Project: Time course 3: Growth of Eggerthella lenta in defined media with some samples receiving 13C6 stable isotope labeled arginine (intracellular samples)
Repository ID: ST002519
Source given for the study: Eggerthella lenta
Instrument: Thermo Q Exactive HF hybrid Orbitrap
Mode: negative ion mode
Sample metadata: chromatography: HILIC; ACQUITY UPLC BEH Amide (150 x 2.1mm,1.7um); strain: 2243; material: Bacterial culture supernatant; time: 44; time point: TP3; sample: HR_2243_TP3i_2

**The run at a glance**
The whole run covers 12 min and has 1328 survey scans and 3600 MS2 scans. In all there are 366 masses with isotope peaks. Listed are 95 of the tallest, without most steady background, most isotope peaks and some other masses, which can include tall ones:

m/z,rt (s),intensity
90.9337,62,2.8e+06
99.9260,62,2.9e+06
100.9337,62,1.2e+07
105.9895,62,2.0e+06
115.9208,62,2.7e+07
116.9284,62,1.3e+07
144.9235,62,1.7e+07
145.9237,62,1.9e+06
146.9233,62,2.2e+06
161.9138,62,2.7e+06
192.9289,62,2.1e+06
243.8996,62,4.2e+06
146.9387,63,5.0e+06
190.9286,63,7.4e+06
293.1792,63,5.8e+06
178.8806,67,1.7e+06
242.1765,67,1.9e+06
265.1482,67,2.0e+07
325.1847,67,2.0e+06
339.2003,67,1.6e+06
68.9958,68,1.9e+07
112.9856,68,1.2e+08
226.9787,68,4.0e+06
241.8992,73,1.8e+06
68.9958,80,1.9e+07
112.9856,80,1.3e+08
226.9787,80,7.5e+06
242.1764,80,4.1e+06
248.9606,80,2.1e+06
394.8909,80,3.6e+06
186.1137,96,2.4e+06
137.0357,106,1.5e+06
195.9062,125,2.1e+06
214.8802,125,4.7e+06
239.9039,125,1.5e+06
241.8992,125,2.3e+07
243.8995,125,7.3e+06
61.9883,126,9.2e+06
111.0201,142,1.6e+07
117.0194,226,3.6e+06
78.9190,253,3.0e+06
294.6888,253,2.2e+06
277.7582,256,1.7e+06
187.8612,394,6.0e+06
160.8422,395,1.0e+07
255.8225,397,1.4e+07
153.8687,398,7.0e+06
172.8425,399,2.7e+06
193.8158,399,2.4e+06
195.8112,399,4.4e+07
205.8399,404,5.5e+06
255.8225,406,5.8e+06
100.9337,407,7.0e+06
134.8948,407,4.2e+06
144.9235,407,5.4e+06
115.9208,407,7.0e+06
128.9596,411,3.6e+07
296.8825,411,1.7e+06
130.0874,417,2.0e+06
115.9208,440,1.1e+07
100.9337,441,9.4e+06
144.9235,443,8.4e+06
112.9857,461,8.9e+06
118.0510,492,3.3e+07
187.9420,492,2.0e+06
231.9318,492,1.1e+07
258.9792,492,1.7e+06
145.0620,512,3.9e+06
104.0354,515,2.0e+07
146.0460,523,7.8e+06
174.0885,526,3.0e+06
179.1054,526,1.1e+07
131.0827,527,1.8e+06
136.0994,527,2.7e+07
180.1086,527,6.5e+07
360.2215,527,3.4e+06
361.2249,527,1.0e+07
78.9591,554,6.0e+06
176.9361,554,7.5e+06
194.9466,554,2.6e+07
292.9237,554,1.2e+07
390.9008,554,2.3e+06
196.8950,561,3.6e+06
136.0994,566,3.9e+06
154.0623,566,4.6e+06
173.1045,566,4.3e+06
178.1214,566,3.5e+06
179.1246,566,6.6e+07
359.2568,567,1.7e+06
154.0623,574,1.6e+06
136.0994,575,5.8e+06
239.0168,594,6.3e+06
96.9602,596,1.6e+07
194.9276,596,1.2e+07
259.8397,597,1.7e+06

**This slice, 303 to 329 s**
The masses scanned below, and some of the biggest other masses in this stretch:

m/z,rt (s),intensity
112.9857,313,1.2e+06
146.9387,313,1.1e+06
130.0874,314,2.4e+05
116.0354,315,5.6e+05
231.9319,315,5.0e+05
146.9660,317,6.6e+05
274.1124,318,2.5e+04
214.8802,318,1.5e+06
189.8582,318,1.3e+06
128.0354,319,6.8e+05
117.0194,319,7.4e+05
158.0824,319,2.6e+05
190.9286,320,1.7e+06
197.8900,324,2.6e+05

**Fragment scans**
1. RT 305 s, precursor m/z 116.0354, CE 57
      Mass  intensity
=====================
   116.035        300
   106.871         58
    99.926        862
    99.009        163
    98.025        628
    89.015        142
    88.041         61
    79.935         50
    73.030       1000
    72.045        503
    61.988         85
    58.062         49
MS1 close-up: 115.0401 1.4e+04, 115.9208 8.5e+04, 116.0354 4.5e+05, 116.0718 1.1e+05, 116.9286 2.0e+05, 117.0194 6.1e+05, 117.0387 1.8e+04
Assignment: The ion is C4H6NO3-.
Peak formulas, by exact mass: 72.045 = C3H6NO- loss of CO2; 73.030 = C3H5O2- loss of HNCO; 88.041 = C3H6NO2- loss of CO; 98.025 = C4H4NO2- loss of H2O; 99.009 = C4H3O3- loss of NH3; 116.035 = C4H6NO3- precursor

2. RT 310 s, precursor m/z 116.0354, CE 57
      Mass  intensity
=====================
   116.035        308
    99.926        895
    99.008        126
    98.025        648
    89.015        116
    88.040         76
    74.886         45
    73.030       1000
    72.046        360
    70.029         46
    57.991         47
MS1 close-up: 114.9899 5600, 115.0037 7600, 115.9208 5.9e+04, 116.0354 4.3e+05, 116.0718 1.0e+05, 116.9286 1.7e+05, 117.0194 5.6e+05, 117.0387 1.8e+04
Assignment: The ion is C4H6NO3-.
Peak formulas, by exact mass: 70.029 = C3H4NO- loss of CH2O2; 72.046 = C3H6NO- loss of CO2; 73.030 = C3H5O2- loss of HNCO; 88.040 = C3H6NO2- loss of CO; 98.025 = C4H4NO2- loss of H2O; 99.008 = C4H3O3- loss of NH3; 116.035 = C4H6NO3- precursor

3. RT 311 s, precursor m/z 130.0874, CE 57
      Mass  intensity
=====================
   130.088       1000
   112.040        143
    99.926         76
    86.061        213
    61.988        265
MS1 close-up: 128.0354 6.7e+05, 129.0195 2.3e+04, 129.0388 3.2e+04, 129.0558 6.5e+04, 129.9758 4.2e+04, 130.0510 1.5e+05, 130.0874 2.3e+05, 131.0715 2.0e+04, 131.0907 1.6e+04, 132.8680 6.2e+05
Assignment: The ion is C6H12NO2-.

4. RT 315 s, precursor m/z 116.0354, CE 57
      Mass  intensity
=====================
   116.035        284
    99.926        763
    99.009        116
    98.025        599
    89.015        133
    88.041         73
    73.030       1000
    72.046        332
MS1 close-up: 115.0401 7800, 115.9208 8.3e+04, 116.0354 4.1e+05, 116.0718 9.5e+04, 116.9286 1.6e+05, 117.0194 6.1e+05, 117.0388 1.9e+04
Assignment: The ion is C4H6NO3-.
Peak formulas, by exact mass: 72.046 = C3H6NO- loss of CO2; 73.030 = C3H5O2- loss of HNCO; 88.041 = C3H6NO2- loss of CO; 98.025 = C4H4NO2- loss of H2O; 99.009 = C4H3O3- loss of NH3; 116.035 = C4H6NO3- precursor

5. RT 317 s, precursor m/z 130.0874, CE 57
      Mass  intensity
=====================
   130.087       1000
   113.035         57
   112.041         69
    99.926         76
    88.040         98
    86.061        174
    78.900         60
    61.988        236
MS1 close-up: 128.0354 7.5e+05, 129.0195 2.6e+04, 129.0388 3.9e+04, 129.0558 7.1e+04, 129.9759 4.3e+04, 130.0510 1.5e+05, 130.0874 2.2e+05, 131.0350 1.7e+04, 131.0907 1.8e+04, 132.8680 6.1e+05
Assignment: The ion is C6H12NO2-.

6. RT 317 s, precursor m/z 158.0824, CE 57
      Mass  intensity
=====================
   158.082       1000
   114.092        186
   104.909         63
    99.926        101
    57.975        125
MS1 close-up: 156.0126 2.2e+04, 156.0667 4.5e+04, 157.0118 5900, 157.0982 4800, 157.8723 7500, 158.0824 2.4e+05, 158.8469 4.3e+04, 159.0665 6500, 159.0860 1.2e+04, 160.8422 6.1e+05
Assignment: C7H12NO3-; most likely C7H13NO3 as [M-H]-. No structure assigned.

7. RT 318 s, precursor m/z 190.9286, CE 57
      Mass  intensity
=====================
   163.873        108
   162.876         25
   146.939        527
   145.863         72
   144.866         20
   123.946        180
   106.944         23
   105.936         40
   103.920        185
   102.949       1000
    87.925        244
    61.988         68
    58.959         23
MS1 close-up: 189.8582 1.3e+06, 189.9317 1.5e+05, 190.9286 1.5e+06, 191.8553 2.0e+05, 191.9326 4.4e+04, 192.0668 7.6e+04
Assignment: Likely inorganic or metal-containing ion.

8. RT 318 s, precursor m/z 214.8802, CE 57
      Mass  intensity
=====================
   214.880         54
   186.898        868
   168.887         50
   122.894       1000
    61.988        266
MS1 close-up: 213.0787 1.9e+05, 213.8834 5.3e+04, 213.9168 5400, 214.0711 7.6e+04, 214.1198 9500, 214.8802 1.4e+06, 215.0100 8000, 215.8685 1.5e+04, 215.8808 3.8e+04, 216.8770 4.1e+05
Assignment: Likely inorganic or metal-containing ion.

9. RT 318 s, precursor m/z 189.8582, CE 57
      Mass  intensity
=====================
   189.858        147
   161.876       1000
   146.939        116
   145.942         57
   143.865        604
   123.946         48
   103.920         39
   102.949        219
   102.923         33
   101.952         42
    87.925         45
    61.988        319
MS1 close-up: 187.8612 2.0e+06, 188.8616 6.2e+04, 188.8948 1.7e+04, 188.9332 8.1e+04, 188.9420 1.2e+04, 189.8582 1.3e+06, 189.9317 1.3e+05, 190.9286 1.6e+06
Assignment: Likely inorganic or metal-containing ion.

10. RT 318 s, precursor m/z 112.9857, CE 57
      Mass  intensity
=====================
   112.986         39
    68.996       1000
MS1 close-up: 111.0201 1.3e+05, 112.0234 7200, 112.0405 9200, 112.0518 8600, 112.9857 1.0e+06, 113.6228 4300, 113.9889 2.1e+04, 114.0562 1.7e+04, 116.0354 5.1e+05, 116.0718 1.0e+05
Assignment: Tentatively Trifluoroacetic acid, O=C(O)C(F)(F)F (C2HF3O2, [M-H]-). Class: Carboxylic acids and derivatives. This scan alone may not settle the call.
Chance of each structure for C2HF3O2 [M-H]-: 0.65 Trifluoroacetic acid, O=C(O)C(F)(F)F; 0.04 2,2-difluoro-2-hydroxyacetyl fluoride, O=C(F)C(O)(F)F; 0.31 not listed
Peak formulas, by exact mass: 68.996 = CF3- loss of CO2; 112.986 = C2F3O2- precursor

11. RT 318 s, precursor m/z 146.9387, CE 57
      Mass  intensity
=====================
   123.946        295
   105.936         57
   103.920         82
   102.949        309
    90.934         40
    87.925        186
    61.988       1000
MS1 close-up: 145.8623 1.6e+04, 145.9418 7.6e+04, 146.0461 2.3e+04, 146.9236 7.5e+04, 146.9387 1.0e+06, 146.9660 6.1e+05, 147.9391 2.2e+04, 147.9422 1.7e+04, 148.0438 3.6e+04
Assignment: Likely inorganic or metal-containing ion.

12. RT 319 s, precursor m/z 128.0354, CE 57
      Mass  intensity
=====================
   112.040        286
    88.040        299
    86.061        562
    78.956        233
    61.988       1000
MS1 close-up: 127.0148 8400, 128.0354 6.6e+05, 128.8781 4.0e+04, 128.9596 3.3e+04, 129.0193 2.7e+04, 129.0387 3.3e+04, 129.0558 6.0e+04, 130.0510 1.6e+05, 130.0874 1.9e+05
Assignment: The ion is C5H6NO3-.

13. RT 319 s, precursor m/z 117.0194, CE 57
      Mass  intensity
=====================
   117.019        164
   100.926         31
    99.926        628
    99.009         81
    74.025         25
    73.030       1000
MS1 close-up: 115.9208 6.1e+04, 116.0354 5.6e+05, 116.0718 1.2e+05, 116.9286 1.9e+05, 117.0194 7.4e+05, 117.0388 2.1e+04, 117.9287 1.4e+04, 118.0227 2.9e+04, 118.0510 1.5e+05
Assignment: Likely Succinic acid, O=C(O)CCC(=O)O (C4H6O4, [M-H]-).
Chance of each structure for C4H6O4 [M-H]-: 0.75 Succinic acid, O=C(O)CCC(=O)O; 0.25 not listed
Peak formulas, by exact mass: 73.030 = C3H5O2- loss of CO2; 99.009 = C4H3O3- loss of H2O; 117.019 = C4H5O4- precursor

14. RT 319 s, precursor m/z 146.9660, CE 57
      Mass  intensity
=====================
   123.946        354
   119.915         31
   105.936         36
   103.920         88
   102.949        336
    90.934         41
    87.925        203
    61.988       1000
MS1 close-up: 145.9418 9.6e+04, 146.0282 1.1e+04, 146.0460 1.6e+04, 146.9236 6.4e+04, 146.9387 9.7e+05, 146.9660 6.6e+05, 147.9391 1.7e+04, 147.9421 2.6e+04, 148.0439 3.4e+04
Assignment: Likely inorganic or metal-containing ion. The spectrum may be mixed.

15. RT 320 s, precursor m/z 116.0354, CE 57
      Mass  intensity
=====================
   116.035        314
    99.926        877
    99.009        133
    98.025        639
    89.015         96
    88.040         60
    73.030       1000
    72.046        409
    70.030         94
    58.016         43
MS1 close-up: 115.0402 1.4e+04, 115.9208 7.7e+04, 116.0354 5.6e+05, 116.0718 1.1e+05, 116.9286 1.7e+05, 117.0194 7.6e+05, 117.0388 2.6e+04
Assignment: The ion is C4H6NO3-.
Peak formulas, by exact mass: 70.030 = C3H4NO- loss of CH2O2; 72.046 = C3H6NO- loss of CO2; 73.030 = C3H5O2- loss of HNCO; 88.040 = C3H6NO2- loss of CO; 98.025 = C4H4NO2- loss of H2O; 99.009 = C4H3O3- loss of NH3; 116.035 = C4H6NO3- precursor

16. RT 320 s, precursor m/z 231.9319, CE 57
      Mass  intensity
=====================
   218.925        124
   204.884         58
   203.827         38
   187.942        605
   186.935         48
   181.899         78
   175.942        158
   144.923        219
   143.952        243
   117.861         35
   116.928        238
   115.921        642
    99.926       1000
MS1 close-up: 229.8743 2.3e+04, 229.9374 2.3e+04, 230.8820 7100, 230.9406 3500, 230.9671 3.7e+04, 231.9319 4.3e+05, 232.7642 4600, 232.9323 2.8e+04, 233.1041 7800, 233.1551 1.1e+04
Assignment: Likely inorganic or metal-containing ion.

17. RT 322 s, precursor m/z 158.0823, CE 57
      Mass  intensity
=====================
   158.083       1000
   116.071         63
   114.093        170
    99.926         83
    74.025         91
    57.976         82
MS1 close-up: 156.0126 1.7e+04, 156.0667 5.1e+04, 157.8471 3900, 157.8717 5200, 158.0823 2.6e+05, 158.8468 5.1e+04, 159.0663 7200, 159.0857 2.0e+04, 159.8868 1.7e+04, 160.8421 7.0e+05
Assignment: C7H12NO3-; most likely C7H13NO3 as [M-H]-. No structure assigned.
Chance of each structure for C7H13NO3 [M-H]-: 0.43 2-methylbutyrylglycine, CCC(C)C(=O)NCC(=O)O; 0.03 C2:0 N-Acyl 5-aminovaleric acid, CC(=O)NCCCCC(=O)O; 0.54 not listed
Peak formulas, by exact mass: 74.025 = C2H4NO2- loss of C5H8O; 114.093 = C6H12NO- loss of CO2; 116.071 = C5H10NO2- loss of C2H2O; 158.083 = C7H12NO3- precursor

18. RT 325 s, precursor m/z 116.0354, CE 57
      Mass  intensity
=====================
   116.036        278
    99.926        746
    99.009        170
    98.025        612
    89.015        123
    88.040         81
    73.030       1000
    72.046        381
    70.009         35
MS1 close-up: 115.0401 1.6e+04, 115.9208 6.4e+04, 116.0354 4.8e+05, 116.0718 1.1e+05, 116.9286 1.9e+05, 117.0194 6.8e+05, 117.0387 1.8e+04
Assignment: The ion is C4H6NO3-.
Peak formulas, by exact mass: 72.046 = C3H6NO- loss of CO2; 73.030 = C3H5O2- loss of HNCO; 88.040 = C3H6NO2- loss of CO; 98.025 = C4H4NO2- loss of H2O; 99.009 = C4H3O3- loss of NH3; 116.036 = C4H6NO3- precursor

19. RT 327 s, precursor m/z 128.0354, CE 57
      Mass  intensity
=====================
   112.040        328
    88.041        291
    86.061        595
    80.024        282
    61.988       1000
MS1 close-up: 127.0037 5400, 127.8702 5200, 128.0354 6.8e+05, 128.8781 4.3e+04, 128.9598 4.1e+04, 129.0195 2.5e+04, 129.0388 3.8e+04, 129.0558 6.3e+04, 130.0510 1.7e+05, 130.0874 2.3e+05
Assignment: The ion is C5H6NO3-.

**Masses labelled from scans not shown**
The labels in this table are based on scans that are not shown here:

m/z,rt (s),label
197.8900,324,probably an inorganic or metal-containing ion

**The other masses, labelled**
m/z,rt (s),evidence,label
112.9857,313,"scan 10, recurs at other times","tentatively Trifluoroacetic acid, C2HF3O2 [M-H]-, usually a lab contaminant (perhaps background, or a peak's tail)"
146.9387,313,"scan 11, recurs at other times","probably an inorganic or metal-containing ion (perhaps background, or a peak's tail)"
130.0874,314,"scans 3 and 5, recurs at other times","probably C6H12NO2- (perhaps background, or a peak's tail)"
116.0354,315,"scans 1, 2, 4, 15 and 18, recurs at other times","C4H6NO3- (perhaps background, or a peak's tail)"
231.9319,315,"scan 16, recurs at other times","probably an inorganic or metal-containing ion (perhaps background, or a peak's tail)"
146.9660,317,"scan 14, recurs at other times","probably an inorganic or metal-containing ion (perhaps background, or a peak's tail)"
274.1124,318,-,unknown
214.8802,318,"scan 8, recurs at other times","probably an inorganic or metal-containing ion (perhaps background, or a peak's tail)"
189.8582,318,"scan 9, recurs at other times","probably an inorganic or metal-containing ion (perhaps background, or a peak's tail)"
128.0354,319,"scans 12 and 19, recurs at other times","C5H6NO3- (perhaps background, or a peak's tail)"
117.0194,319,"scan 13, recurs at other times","likely Succinic acid, C4H6O4 [M-H]- (perhaps background, or a peak's tail)"
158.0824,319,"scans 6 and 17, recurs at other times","probably C7H13NO3 [M-H]- (perhaps background, or a peak's tail)"
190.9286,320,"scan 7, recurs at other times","probably an inorganic or metal-containing ion (perhaps background, or a peak's tail)"